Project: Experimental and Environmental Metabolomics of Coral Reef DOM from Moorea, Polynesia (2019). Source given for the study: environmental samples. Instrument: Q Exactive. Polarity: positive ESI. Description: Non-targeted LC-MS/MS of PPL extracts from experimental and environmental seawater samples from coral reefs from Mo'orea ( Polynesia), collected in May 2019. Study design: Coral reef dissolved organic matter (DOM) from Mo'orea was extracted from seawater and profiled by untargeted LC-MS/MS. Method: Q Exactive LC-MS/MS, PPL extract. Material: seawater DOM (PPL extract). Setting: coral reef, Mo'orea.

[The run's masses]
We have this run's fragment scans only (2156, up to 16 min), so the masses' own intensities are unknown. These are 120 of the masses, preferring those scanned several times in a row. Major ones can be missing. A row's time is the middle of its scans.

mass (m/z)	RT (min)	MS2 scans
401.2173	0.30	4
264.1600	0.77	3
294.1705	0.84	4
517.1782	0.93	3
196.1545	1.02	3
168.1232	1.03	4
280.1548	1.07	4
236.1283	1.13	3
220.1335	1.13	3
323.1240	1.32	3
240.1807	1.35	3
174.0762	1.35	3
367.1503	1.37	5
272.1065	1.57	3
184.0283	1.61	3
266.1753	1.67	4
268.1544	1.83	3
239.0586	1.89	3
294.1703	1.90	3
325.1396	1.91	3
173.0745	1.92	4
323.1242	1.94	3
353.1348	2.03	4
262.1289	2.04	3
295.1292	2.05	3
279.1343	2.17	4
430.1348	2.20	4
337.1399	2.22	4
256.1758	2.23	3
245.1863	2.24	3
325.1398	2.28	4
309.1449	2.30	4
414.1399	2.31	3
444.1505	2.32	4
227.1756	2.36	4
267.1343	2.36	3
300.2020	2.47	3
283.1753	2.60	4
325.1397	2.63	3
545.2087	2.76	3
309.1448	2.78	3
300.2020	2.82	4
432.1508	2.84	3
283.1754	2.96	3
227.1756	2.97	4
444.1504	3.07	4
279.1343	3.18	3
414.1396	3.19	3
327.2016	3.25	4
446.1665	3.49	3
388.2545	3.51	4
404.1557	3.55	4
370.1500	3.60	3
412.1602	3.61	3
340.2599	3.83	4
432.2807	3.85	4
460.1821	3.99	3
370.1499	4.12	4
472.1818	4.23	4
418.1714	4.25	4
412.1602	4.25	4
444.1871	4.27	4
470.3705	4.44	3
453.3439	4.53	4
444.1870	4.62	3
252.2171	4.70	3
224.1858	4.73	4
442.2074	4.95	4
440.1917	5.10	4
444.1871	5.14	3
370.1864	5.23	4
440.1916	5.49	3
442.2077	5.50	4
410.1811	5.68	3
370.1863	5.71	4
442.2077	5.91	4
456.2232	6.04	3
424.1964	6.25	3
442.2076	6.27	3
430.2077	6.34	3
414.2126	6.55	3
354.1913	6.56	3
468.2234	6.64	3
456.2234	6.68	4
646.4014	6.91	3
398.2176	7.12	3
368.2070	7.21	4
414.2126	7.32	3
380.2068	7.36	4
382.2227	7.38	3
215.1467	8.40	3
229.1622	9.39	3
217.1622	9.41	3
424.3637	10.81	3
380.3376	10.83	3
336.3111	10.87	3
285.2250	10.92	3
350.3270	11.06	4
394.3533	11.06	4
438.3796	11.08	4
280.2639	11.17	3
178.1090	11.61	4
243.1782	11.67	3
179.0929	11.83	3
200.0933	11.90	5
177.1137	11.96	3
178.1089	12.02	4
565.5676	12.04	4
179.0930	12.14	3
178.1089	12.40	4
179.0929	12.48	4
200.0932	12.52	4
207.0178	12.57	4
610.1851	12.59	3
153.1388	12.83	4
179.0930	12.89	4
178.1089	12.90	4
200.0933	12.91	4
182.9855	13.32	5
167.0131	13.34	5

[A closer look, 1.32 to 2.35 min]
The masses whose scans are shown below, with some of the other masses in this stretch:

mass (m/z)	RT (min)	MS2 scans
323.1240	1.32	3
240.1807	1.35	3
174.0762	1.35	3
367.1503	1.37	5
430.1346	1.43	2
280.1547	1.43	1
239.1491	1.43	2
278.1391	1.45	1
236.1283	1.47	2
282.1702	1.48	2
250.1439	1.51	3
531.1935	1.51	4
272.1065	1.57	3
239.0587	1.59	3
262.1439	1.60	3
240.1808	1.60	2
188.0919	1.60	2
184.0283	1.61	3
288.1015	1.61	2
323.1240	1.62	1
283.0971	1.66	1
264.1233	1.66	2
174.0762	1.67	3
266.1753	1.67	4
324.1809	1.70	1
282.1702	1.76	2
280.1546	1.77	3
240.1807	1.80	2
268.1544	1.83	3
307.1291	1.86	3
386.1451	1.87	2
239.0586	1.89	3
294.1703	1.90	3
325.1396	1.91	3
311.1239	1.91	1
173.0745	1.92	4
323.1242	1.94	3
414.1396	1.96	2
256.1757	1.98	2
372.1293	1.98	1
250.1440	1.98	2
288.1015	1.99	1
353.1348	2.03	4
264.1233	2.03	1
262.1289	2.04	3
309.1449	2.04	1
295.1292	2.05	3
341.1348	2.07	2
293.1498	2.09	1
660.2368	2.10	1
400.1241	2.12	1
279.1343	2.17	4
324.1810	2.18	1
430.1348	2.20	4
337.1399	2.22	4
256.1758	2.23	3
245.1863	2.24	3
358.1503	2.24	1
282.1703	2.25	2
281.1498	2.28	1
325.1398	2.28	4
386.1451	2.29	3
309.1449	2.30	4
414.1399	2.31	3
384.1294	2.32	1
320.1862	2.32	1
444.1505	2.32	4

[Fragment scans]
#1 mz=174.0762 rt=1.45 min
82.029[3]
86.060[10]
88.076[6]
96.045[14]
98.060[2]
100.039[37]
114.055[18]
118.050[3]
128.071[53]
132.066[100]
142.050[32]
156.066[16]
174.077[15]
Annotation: Likely formula C7H11NO4 ([M+H]+, ion C7H12NO4+). Estimated probability 1.00. Class: Carboxylic acids and derivatives.
Peaks: m/z 174.077 precursor | m/z 156.066 C7H10NO3+ loss of H2O | m/z 142.050 C6H8NO3+ loss of CH4O | m/z 132.066 C5H10NO3+ loss of C2H2O | m/z 128.071 C6H10NO2+ loss of CH2O2 | m/z 114.055 C5H8NO2+ loss of C2H4O2 | m/z 100.039 C4H6NO2+ loss of C3H6O2 | m/z 96.045 C5H6NO+ loss of C2H6O3 | m/z 88.076 C4H10NO+ loss of C3H2O3 | m/z 86.060 C4H8NO+ loss of C3H4O3

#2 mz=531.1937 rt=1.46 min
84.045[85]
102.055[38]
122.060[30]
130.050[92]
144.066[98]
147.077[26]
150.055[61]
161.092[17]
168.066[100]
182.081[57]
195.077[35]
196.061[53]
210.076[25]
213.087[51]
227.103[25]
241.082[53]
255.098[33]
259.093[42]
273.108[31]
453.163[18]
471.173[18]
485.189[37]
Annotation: Likely formula C21H30N4O12 ([M+H]+, ion C21H31N4O12+). Estimated probability 0.91. Class: Carboxylic acids and derivatives.
Peaks: m/z 485.189 C20H29N4O10+ loss of CH2O2 | m/z 471.173 C19H27N4O10+ loss of C2H4O2 | m/z 453.163 C19H25N4O9+ loss of C2H6O3 | m/z 273.108 C11H17N2O6+ | m/z 259.093 C10H15N2O6+ | m/z 255.098 C11H15N2O5+ | m/z 241.082 C10H13N2O5+ | m/z 227.103 C10H15N2O4+ | m/z 213.087 C9H13N2O4+ | m/z 210.076 C10H12NO4+ | m/z 196.061 C9H10NO4+ | m/z 195.077 C9H11N2O3+ | m/z 182.081 C9H12NO3+ | m/z 168.066 C8H10NO3+ | m/z 161.092 C6H13N2O3+ | m/z 150.055 C8H8NO2+ | m/z 147.077 C5H11N2O3+ | m/z 144.066 C6H10NO3+ | m/z 130.050 C5H8NO3+ | m/z 122.060 C7H8NO+ | m/z 102.055 C4H8NO2+ | m/z 84.045 C4H6NO+

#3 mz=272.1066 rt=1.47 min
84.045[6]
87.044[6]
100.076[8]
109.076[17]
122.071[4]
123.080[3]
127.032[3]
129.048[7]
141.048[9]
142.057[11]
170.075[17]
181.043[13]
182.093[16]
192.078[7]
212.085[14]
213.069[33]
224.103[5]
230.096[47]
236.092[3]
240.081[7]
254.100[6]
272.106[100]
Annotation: Likely formula C11H17N3O3S ([M+H]+, ion C11H18N3O3S+). Estimated probability 0.96. Class: Carboxylic acids and derivatives.
Chance of each structure for C11H17N3O3S [M+H]+: COC(=O)C(Cc1c(SC)ncn1C)NC(C)=O (in silico): 0.11 | none of these: 0.89
Peaks: m/z 272.106 precursor | m/z 240.081 C10H14N3O2S+ loss of CH4O | m/z 230.096 C9H16N3O2S+ loss of C2H2O | m/z 224.103 C10H14N3O3+ loss of CH4S | m/z 213.069 C9H13N2O2S+ loss of C2H5NO | m/z 212.085 C9H14N3OS+ loss of C2H4O2 | m/z 192.078 C9H10N3O2+ | m/z 182.093 C8H12N3O2+ loss of C3H6OS | m/z 181.043 C8H9N2OS+ loss of C3H9NO2 | m/z 170.075 C7H12N3S+ loss of C4H6O3 | m/z 141.048 C6H9N2S+ loss of C5H9NO3 | m/z 129.048 C5H9N2S+ loss of C6H9NO3 | m/z 127.032 C5H7N2S+ loss of C6H11NO3 | m/z 123.080 C8H11O+ loss of C3H7N3O2S | m/z 122.071 C6H8N3+ loss of C5H10O3S | m/z 109.076 C6H9N2+ loss of C5H9NO3S | m/z 100.076 C5H10NO+ loss of C6H8N2O2S | m/z 87.044 C4H7O2+ loss of C7H11N3OS | m/z 84.045 C4H6NO+ loss of C7H12N2O2S

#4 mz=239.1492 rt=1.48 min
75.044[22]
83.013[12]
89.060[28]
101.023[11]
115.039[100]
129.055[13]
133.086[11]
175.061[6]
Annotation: Likely formula C10H22O6 ([M+H]+, ion C10H23O6+). Estimated probability 0.97. Class: Organooxygen compounds.
Peaks: m/z 133.086 C6H13O3+ loss of C4H10O3 | m/z 129.055 C6H9O3+ | m/z 115.039 C5H7O3+ | m/z 101.023 C4H5O3+ | m/z 89.060 C4H9O2+ loss of C6H14O4 | m/z 83.013 C4H3O2+ | m/z 75.044 C3H7O2+ loss of C7H16O4

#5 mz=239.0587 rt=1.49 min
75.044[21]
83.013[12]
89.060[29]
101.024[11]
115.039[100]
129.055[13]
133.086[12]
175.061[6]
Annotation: Ion formula probably C8H15O6S+. Estimated probability 0.55.
Peaks: m/z 175.061 C7H11O5+ loss of CH4OS | m/z 133.086 C6H13O3+ loss of C2H2O3S | m/z 129.055 C6H9O3+ loss of C2H6O3S | m/z 115.039 C5H7O3+ loss of C3H8O3S | m/z 101.024 C4H5O3+ loss of C4H10O3S | m/z 89.060 C4H9O2+ loss of C4H6O4S | m/z 83.013 C4H3O2+ | m/z 75.044 C3H7O2+ loss of C5H8O4S

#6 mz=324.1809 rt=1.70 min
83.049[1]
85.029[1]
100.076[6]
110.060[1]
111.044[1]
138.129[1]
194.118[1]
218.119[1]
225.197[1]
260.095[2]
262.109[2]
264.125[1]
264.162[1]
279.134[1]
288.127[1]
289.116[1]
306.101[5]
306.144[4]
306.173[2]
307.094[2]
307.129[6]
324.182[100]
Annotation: Ion formula probably C17H26NO5+.

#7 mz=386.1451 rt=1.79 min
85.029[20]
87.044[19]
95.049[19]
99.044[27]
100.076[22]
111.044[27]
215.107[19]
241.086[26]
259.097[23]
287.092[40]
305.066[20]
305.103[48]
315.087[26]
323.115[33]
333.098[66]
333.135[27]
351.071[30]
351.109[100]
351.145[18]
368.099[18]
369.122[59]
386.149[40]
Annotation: Composition C17H24NO9+; not identified further. Estimated probability 1.00.
Peaks: m/z 386.149 precursor | m/z 333.098 C17H17O7+ loss of 2 H2O + NH3 | m/z 315.087 C17H15O6+ | m/z 305.103 C16H17O6+ | m/z 305.066 C15H13O7+ | m/z 287.092 C16H15O5+ | m/z 259.097 C15H15O4+ | m/z 241.086 C15H13O3+ | m/z 215.107 C14H15O2+ loss of C3H9NO7 | m/z 111.044 C6H7O2+ | m/z 99.044 C5H7O2+ | m/z 95.049 C6H7O+ | m/z 87.044 C4H7O2+ | m/z 85.029 C4H5O2+

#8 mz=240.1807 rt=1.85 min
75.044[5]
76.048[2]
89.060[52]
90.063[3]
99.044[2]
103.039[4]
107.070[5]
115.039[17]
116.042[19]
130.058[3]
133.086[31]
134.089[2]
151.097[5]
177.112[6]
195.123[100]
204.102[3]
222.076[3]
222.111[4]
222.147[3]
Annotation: Likely formula C10H22O5 ([M+NH4]+, ion C10H26NO5+). Estimated probability 0.88.
Peaks: m/z 195.123 C8H19O5+ loss of C2H7N | m/z 177.112 C8H17O4+ | m/z 151.097 C6H15O4+ loss of C4H11NO | m/z 115.039 C5H7O3+ | m/z 107.070 C4H11O3+ loss of C6H15NO2 | m/z 103.039 C4H7O3+ | m/z 89.060 C4H9O2+ | m/z 75.044 C3H7O2+

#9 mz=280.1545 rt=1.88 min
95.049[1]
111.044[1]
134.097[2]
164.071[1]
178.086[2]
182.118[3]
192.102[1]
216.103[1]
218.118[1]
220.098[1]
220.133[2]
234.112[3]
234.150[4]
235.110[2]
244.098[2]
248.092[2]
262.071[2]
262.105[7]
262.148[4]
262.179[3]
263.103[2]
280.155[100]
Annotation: Composition C15H22NO4+; not identified further. Estimated probability 0.95.
Peaks: m/z 280.155 precursor | m/z 234.150 C14H20NO2+ loss of CH2O2 | m/z 234.112 C13H16NO3+ loss of C2H6O | m/z 220.133 C13H18NO2+ loss of C2H4O2 | m/z 220.098 C12H14NO3+ loss of C3H8O | m/z 218.118 C13H16NO2+ loss of C2H6O2 | m/z 216.103 C13H14NO2+ | m/z 192.102 C11H14NO2+ loss of C4H8O2 | m/z 182.118 C10H16NO2+ loss of C5H6O2 | m/z 178.086 C10H12NO2+ loss of C5H10O2 | m/z 164.071 C9H10NO2+ loss of C6H12O2 | m/z 134.097 C9H12N+ loss of C6H10O4 | m/z 111.044 C6H7O2+ loss of C9H15NO2 | m/z 95.049 C6H7O+ loss of C9H15NO3

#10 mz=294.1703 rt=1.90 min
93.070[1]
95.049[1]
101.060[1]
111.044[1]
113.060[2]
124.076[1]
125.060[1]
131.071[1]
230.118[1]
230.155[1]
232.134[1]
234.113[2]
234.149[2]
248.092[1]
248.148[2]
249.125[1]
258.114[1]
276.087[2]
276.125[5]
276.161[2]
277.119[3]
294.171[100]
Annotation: Ion formula probably C16H24NO4+. Estimated probability 0.78.
Peaks: m/z 294.171 precursor | m/z 234.149 C14H20NO2+ loss of C2H4O2 | m/z 234.113 C13H16NO3+ loss of C3H8O | m/z 232.134 C14H18NO2+ loss of C2H6O2 | m/z 230.155 C15H20NO+ loss of CH2O2 + H2O | m/z 230.118 C14H16NO2+ | m/z 131.071 C6H11O3+ loss of C10H13NO | m/z 125.060 C7H9O2+ loss of C9H15NO2 | m/z 124.076 C7H10NO+ loss of C9H14O3 | m/z 113.060 C6H9O2+ loss of C10H15NO2 | m/z 111.044 C6H7O2+ loss of C10H17NO2 | m/z 101.060 C5H9O2+ loss of C11H15NO2 | m/z 95.049 C6H7O+ loss of C10H17NO3 | m/z 93.070 C7H9+

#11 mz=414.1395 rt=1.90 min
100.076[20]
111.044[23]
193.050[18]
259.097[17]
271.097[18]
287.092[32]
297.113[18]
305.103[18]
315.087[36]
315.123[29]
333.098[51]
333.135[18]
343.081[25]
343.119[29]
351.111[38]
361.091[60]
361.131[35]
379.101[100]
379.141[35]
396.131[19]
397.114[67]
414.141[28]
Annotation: Composition C18H24NO10+; not identified further. Estimated probability 0.96.
Peaks: m/z 414.141 precursor | m/z 397.114 C18H21O10+ loss of NH3 | m/z 343.081 C18H15O7+ | m/z 333.098 C17H17O7+ | m/z 315.087 C17H15O6+ | m/z 305.103 C16H17O6+ loss of C2H7NO4 | m/z 287.092 C16H15O5+ | m/z 271.097 C16H15O4+ | m/z 259.097 C15H15O4+ loss of C3H9NO6 | m/z 193.050 C10H9O4+ | m/z 111.044 C6H7O2+

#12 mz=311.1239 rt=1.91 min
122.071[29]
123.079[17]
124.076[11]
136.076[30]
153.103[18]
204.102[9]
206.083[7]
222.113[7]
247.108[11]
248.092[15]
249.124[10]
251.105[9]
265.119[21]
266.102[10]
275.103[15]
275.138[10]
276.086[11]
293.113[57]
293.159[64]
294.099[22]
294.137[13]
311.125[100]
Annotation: Likely formula C14H18N2O6 ([M+H]+, ion C14H19N2O6+). Estimated probability 0.74.
Peaks: m/z 311.125 precursor | m/z 293.113 C14H17N2O5+ loss of H2O | m/z 276.086 C14H14NO5+ loss of H2O + NH3 | m/z 275.103 C14H15N2O4+ loss of 2 H2O | m/z 266.102 C13H16NO5+ loss of CH3NO | m/z 265.119 C13H17N2O4+ loss of CH2O2 | m/z 249.124 C13H17N2O3+ loss of CH2O3 | m/z 248.092 C13H14NO4+ loss of CH5NO2 | m/z 247.108 C13H15N2O3+ loss of CH2O2 + H2O | m/z 222.113 C12H16NO3+ loss of C2H3NO3 | m/z 204.102 C12H14NO2+ loss of C2H5NO4 | m/z 153.103 C8H13N2O+ loss of C6H6O5 | m/z 136.076 C8H10NO+ loss of C6H9NO5 | m/z 124.076 C7H10NO+ loss of C7H9NO5

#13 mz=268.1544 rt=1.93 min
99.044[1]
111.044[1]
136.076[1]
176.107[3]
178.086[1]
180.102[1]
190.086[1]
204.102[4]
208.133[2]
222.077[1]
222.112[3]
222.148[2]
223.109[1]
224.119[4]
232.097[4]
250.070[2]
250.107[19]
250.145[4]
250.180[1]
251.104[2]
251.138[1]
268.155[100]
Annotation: Composition C14H22NO4+; not identified further.

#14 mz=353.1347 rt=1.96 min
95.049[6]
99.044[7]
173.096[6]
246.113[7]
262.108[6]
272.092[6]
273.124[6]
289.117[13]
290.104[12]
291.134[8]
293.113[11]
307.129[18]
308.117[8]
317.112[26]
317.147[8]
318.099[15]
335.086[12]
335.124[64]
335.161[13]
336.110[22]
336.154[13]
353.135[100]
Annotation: Ion formula probably C16H21N2O7+. Estimated probability 0.60.
Peaks: m/z 353.135 precursor | m/z 335.124 C16H19N2O6+ loss of H2O | m/z 307.129 C15H19N2O5+ loss of CH2O2 | m/z 293.113 C14H17N2O5+ loss of C2H4O2 | m/z 291.134 C15H19N2O4+ loss of CH2O3 | m/z 289.117 C12H19NO7+• | m/z 273.124 C15H17N2O3+ loss of CH4O4 | m/z 272.092 C15H14NO4+ | m/z 262.108 C14H16NO4+ loss of C2H5NO3 | m/z 246.113 C14H16NO3+ loss of C2H5NO4 | m/z 173.096 C12H13O+ loss of C4H8N2O6 | m/z 99.044 C5H7O2+ | m/z 95.049 C6H7O+

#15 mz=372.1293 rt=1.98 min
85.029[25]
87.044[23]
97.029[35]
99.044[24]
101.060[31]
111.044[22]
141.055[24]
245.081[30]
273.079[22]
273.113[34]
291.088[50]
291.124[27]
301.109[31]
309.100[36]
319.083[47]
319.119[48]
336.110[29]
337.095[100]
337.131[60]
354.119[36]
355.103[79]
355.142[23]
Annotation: Composition C16H22NO9+; not identified further.

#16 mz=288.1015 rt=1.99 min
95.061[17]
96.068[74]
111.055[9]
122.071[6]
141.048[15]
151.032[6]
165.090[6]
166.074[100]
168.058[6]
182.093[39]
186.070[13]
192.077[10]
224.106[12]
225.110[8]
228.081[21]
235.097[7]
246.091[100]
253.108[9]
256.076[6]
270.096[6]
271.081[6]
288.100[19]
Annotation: Likely formula C11H17N3O4S ([M+H]+, ion C11H18N3O4S+). Estimated probability 0.87.
Peaks: m/z 288.100 precursor | m/z 246.091 C9H16N3O3S+ loss of C2H2O | m/z 228.081 C9H14N3O2S+ loss of C2H4O2 | m/z 192.077 C9H10N3O2+ | m/z 186.070 C7H12N3OS+ loss of C4H6O3 | m/z 182.093 C8H12N3O2+ loss of C3H6O2S | m/z 166.074 C8H10N2O2+• | m/z 151.032 C7H7N2S+ loss of C4H11NO4 | m/z 141.048 C6H9N2S+ loss of C5H9NO4 | m/z 122.071 C6H8N3+ loss of C5H10O4S | m/z 111.055 C5H7N2O+ loss of C6H11NO3S | m/z 95.061 C5H7N2+ loss of C6H11NO4S

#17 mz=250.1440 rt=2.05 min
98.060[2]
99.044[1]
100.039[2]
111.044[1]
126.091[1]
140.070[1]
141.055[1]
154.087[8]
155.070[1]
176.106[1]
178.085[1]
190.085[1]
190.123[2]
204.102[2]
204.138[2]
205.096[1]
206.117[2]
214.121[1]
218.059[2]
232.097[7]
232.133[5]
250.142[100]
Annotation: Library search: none. No confident formula. Losses from the precursor: H2O to 232.133, CH2O2 to 204.138, C2H6O to 204.102, C2H4O2 to 190.123. Fragments with one fitting formula: 155.070 C8H11O3+, 154.087 C8H12NO2+, 141.055 C7H9O3+, 126.091 C7H12NO+, 111.044 C6H7O2+, 100.039 C4H6NO2+, 98.060 C5H8NO+.

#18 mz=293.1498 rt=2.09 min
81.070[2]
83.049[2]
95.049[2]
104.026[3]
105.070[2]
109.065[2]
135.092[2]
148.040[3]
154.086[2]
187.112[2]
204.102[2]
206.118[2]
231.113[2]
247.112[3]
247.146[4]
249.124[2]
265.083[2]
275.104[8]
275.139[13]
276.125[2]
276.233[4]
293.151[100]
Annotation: Likely formula C15H20N2O4 ([M+H]+, ion C15H21N2O4+). Estimated probability 0.72.
Peaks: m/z 293.151 precursor | m/z 275.139 C15H19N2O3+ loss of H2O | m/z 249.124 C13H17N2O3+ loss of C2H4O | m/z 231.113 C13H15N2O2+ loss of C2H6O2 | m/z 206.118 C12H16NO2+ loss of C3H5NO2 | m/z 204.102 C12H14NO2+ loss of C3H7NO2 | m/z 187.112 C13H15O+ loss of C2H6N2O3 | m/z 154.086 C8H12NO2+ loss of C7H9NO2 | m/z 148.040 C8H6NO2+ loss of C7H15NO2 | m/z 135.092 C8H11N2+ loss of C7H10O4 | m/z 109.065 C7H9O+ loss of C8H12N2O3 | m/z 105.070 C8H9+ loss of C7H12N2O4 | m/z 104.026 C7H4O+• | m/z 95.049 C6H7O+ loss of C9H14N2O3 | m/z 83.049 C5H7O+ | m/z 81.070 C6H9+

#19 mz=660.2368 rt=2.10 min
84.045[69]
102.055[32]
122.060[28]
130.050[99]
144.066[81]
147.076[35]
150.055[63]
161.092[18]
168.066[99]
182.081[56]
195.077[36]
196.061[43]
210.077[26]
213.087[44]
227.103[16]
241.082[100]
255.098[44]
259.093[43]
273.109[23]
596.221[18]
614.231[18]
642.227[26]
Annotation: Likely formula C26H37N5O15 ([M+H]+, ion C26H38N5O15+). Estimated probability 0.89.
Peaks: m/z 642.227 C26H36N5O14+ loss of H2O | m/z 614.231 C25H36N5O13+ loss of CH2O2 | m/z 596.221 C25H34N5O12+ loss of CH2O2 + H2O | m/z 273.109 C11H17N2O6+ | m/z 259.093 C10H15N2O6+ | m/z 255.098 C11H15N2O5+ | m/z 241.082 C10H13N2O5+ | m/z 227.103 C10H15N2O4+ | m/z 213.087 C9H13N2O4+ | m/z 196.061 C9H10NO4+ | m/z 195.077 C9H11N2O3+ | m/z 182.081 C9H12NO3+ | m/z 168.066 C8H10NO3+ | m/z 161.092 C6H13N2O3+ | m/z 150.055 C8H8NO2+ | m/z 147.076 C5H11N2O3+ | m/z 144.066 C6H10NO3+ | m/z 130.050 C5H8NO3+ | m/z 122.060 C7H8NO+ | m/z 102.055 C4H8NO2+ | m/z 84.045 C4H6NO+

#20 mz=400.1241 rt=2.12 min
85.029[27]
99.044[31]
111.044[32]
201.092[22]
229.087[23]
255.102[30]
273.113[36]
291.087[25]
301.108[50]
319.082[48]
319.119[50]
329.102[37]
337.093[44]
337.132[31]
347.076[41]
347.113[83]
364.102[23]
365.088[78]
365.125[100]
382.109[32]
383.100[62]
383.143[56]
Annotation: Ion formula probably C17H22NO10+. Estimated probability 0.85.
Peaks: m/z 365.088 C17H17O9+ loss of H2O + NH3 | m/z 364.102 C17H18NO8+ loss of 2 H2O | m/z 347.076 C17H15O8+ loss of 2 H2O + NH3 | m/z 319.082 C16H15O7+ | m/z 291.087 C15H15O6+ loss of C2H7NO4 | m/z 273.113 C16H17O4+ loss of CH5NO6 | m/z 255.102 C16H15O3+ | m/z 229.087 C14H13O3+ loss of C3H9NO7 | m/z 201.092 C13H13O2+ loss of C4H9NO8 | m/z 111.044 C6H7O2+ | m/z 99.044 C5H7O2+ | m/z 85.029 C4H5O2+

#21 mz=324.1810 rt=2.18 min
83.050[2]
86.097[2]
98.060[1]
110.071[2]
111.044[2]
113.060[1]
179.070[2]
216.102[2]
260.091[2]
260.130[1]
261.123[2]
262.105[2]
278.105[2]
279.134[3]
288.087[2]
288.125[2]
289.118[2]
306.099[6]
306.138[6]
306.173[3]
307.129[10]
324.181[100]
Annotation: Ion formula probably C17H26NO5+. This ion alone may not settle the call.

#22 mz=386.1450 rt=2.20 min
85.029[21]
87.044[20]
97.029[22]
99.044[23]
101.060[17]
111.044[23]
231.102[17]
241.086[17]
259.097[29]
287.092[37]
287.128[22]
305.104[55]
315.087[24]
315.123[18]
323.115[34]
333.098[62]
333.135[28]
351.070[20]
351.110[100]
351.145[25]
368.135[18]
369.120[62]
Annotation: Likely formula C17H20O9 ([M+NH4]+, ion C17H24NO9+). Estimated probability 0.98.
Peaks: m/z 368.135 C17H22NO8+ loss of H2O | m/z 333.098 C17H17O7+ loss of 2 H2O + NH3 | m/z 315.087 C17H15O6+ | m/z 287.092 C16H15O5+ | m/z 259.097 C15H15O4+ | m/z 241.086 C15H13O3+ | m/z 231.102 C14H15O3+ loss of C3H9NO6 | m/z 111.044 C6H7O2+ | m/z 101.060 C5H9O2+ | m/z 99.044 C5H7O2+ | m/z 97.029 C5H5O2+ | m/z 87.044 C4H7O2+ | m/z 85.029 C4H5O2+

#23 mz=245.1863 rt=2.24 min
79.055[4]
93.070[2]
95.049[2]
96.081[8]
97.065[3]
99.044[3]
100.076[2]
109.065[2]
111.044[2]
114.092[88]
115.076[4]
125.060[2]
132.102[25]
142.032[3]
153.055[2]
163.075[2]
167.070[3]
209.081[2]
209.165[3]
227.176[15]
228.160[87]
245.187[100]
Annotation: Likely N-(6-aminohexanoyl)-6-aminohexanoic acid, NCCCCCC(=O)NCCCCCC(=O)O (C12H24N2O3, [M+H]+). Estimated probability 0.73. Class: Fatty Acyls.
Chance of each structure for C12H24N2O3 [M+H]+: N-(6-aminohexanoyl)-6-aminohexanoic acid, NCCCCCC(=O)NCCCCCC(=O)O: 0.73 | none of these: 0.27
Peaks: m/z 245.187 precursor | m/z 228.160 C12H22NO3+ loss of NH3 | m/z 227.176 C12H23N2O2+ loss of H2O | m/z 132.102 C6H14NO2+ from *NCCCCCC(=O)O | m/z 115.076 C6H11O2+ from *CCCCCC(=O)O | m/z 114.092 C6H12NO+ from *C(=O)CCCCCN | m/z 96.081 C6H10N+ loss of C6H15NO3 | m/z 79.055 C6H7+

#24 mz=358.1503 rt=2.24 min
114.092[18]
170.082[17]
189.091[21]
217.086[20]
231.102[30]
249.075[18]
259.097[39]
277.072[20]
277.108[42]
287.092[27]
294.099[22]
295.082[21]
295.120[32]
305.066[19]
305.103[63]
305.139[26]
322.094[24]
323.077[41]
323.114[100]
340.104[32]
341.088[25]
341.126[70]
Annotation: Likely formula C16H20O8 ([M+NH4]+, ion C16H24NO8+). Estimated probability 0.96.
Peaks: m/z 305.103 C16H17O6+ loss of 2 H2O + NH3 | m/z 295.082 C14H15O7+ | m/z 287.092 C16H15O5+ | m/z 277.108 C15H17O5+ | m/z 277.072 C14H13O6+ | m/z 259.097 C15H15O4+ | m/z 231.102 C14H15O3+ | m/z 217.086 C13H13O3+ | m/z 189.091 C12H13O2+ loss of C4H11NO6 | m/z 170.082 C8H12NO3+ loss of C8H12O5

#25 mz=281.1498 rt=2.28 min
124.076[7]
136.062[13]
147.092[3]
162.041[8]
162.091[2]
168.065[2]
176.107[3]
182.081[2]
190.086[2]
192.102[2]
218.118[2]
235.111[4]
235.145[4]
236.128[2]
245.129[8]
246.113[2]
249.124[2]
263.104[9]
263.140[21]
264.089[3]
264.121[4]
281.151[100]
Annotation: Ion formula probably C14H21N2O4+. Estimated probability 0.57.
Peaks: m/z 281.151 precursor | m/z 263.140 C14H19N2O3+ loss of H2O | m/z 249.124 C13H17N2O3+ loss of CH4O | m/z 246.113 C14H16NO3+ loss of H2O + NH3 | m/z 245.129 C14H17N2O2+ loss of 2 H2O | m/z 236.128 C13H18NO3+ loss of CH3NO | m/z 235.145 C13H19N2O2+ loss of CH2O2 | m/z 218.118 C13H16NO2+ loss of CH5NO2 | m/z 192.102 C11H14NO2+ loss of C3H7NO2 | m/z 190.086 C11H12NO2+ loss of C3H9NO2 | m/z 182.081 C9H12NO3+ loss of C5H9NO | m/z 176.107 C11H14NO+ loss of C3H7NO3 | m/z 168.065 C8H10NO3+ loss of C6H11NO | m/z 162.091 C10H12NO+ loss of C4H9NO3 | m/z 147.092 C9H11N2+ loss of C5H10O4 | m/z 124.076 C7H10NO+ loss of C7H11NO3

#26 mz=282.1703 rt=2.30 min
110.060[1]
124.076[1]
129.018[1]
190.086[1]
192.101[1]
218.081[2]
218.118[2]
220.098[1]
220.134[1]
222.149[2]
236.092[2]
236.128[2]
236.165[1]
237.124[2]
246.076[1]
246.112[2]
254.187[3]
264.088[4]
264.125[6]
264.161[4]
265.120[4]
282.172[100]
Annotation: Likely formula C15H23NO4 ([M+H]+, ion C15H24NO4+).

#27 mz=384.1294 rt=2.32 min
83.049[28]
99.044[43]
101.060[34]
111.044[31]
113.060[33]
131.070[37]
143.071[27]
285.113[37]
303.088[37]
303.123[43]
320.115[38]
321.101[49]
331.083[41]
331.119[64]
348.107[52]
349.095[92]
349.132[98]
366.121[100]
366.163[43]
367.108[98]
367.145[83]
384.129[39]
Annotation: Composition C17H22NO9+; not identified further.

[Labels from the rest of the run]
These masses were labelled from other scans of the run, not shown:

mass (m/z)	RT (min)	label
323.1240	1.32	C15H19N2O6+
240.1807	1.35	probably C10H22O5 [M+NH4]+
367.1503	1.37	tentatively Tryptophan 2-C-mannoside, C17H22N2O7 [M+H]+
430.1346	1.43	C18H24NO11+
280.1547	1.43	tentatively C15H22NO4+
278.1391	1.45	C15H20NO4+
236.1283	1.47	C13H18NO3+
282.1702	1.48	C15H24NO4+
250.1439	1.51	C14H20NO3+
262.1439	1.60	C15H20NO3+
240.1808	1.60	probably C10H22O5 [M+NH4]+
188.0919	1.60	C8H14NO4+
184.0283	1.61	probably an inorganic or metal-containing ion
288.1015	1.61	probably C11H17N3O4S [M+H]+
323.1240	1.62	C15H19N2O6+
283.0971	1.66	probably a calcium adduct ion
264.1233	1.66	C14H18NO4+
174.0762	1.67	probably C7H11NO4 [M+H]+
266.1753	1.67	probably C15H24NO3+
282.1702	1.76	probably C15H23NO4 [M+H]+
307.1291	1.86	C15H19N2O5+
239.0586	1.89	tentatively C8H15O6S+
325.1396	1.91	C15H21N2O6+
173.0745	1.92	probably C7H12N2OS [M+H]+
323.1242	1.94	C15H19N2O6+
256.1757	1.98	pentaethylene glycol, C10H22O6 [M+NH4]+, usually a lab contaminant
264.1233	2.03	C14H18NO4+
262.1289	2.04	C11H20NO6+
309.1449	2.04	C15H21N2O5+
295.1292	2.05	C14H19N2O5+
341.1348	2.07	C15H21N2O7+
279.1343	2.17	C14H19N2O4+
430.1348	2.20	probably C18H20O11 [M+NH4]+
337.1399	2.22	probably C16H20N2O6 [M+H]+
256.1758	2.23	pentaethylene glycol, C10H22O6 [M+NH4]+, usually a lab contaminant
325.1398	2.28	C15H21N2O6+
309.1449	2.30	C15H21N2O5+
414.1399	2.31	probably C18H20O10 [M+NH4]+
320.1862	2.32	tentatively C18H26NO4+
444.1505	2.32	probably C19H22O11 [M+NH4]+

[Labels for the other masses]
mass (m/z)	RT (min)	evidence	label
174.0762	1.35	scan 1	probably C7H11NO4 [M+H]+
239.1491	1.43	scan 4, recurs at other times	probably C10H22O6 [M+H]+ (perhaps background, or a peak's tail)
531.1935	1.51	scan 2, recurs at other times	probably C21H30N4O12 [M+H]+ (perhaps background, or a peak's tail)
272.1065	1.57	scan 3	probably C11H17N3O3S [M+H]+
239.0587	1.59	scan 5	tentatively C8H15O6S+
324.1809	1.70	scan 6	tentatively C17H26NO5+
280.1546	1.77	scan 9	C15H22NO4+
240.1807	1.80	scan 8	probably C10H22O5 [M+NH4]+
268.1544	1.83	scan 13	probably C14H22NO4+
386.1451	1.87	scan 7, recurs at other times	C17H24NO9+ (perhaps background, or a peak's tail)
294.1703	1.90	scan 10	tentatively C16H24NO4+
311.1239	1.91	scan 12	probably C14H18N2O6 [M+H]+
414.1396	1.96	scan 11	C18H24NO10+
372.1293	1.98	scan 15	probably C16H22NO9+
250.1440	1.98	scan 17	unknown
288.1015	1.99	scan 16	probably C11H17N3O4S [M+H]+
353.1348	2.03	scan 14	tentatively C16H21N2O7+
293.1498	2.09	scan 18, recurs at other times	probably C15H20N2O4 [M+H]+ (perhaps background, or a peak's tail)
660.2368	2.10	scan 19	probably C26H37N5O15 [M+H]+
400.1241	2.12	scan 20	tentatively C17H22NO10+
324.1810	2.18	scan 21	tentatively C17H26NO5+
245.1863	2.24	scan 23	likely N-(6-aminohexanoyl)-6-aminohexanoic acid, C12H24N2O3 [M+H]+, usually a lab contaminant
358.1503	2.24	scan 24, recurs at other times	probably C16H20O8 [M+NH4]+ (perhaps background, or a peak's tail)
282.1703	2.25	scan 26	probably C15H23NO4 [M+H]+
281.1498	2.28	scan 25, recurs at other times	tentatively C14H21N2O4+ (perhaps background, or a peak's tail)
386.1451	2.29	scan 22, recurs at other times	probably C17H20O9 [M+NH4]+ (perhaps background, or a peak's tail)
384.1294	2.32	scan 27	probably C17H22NO9+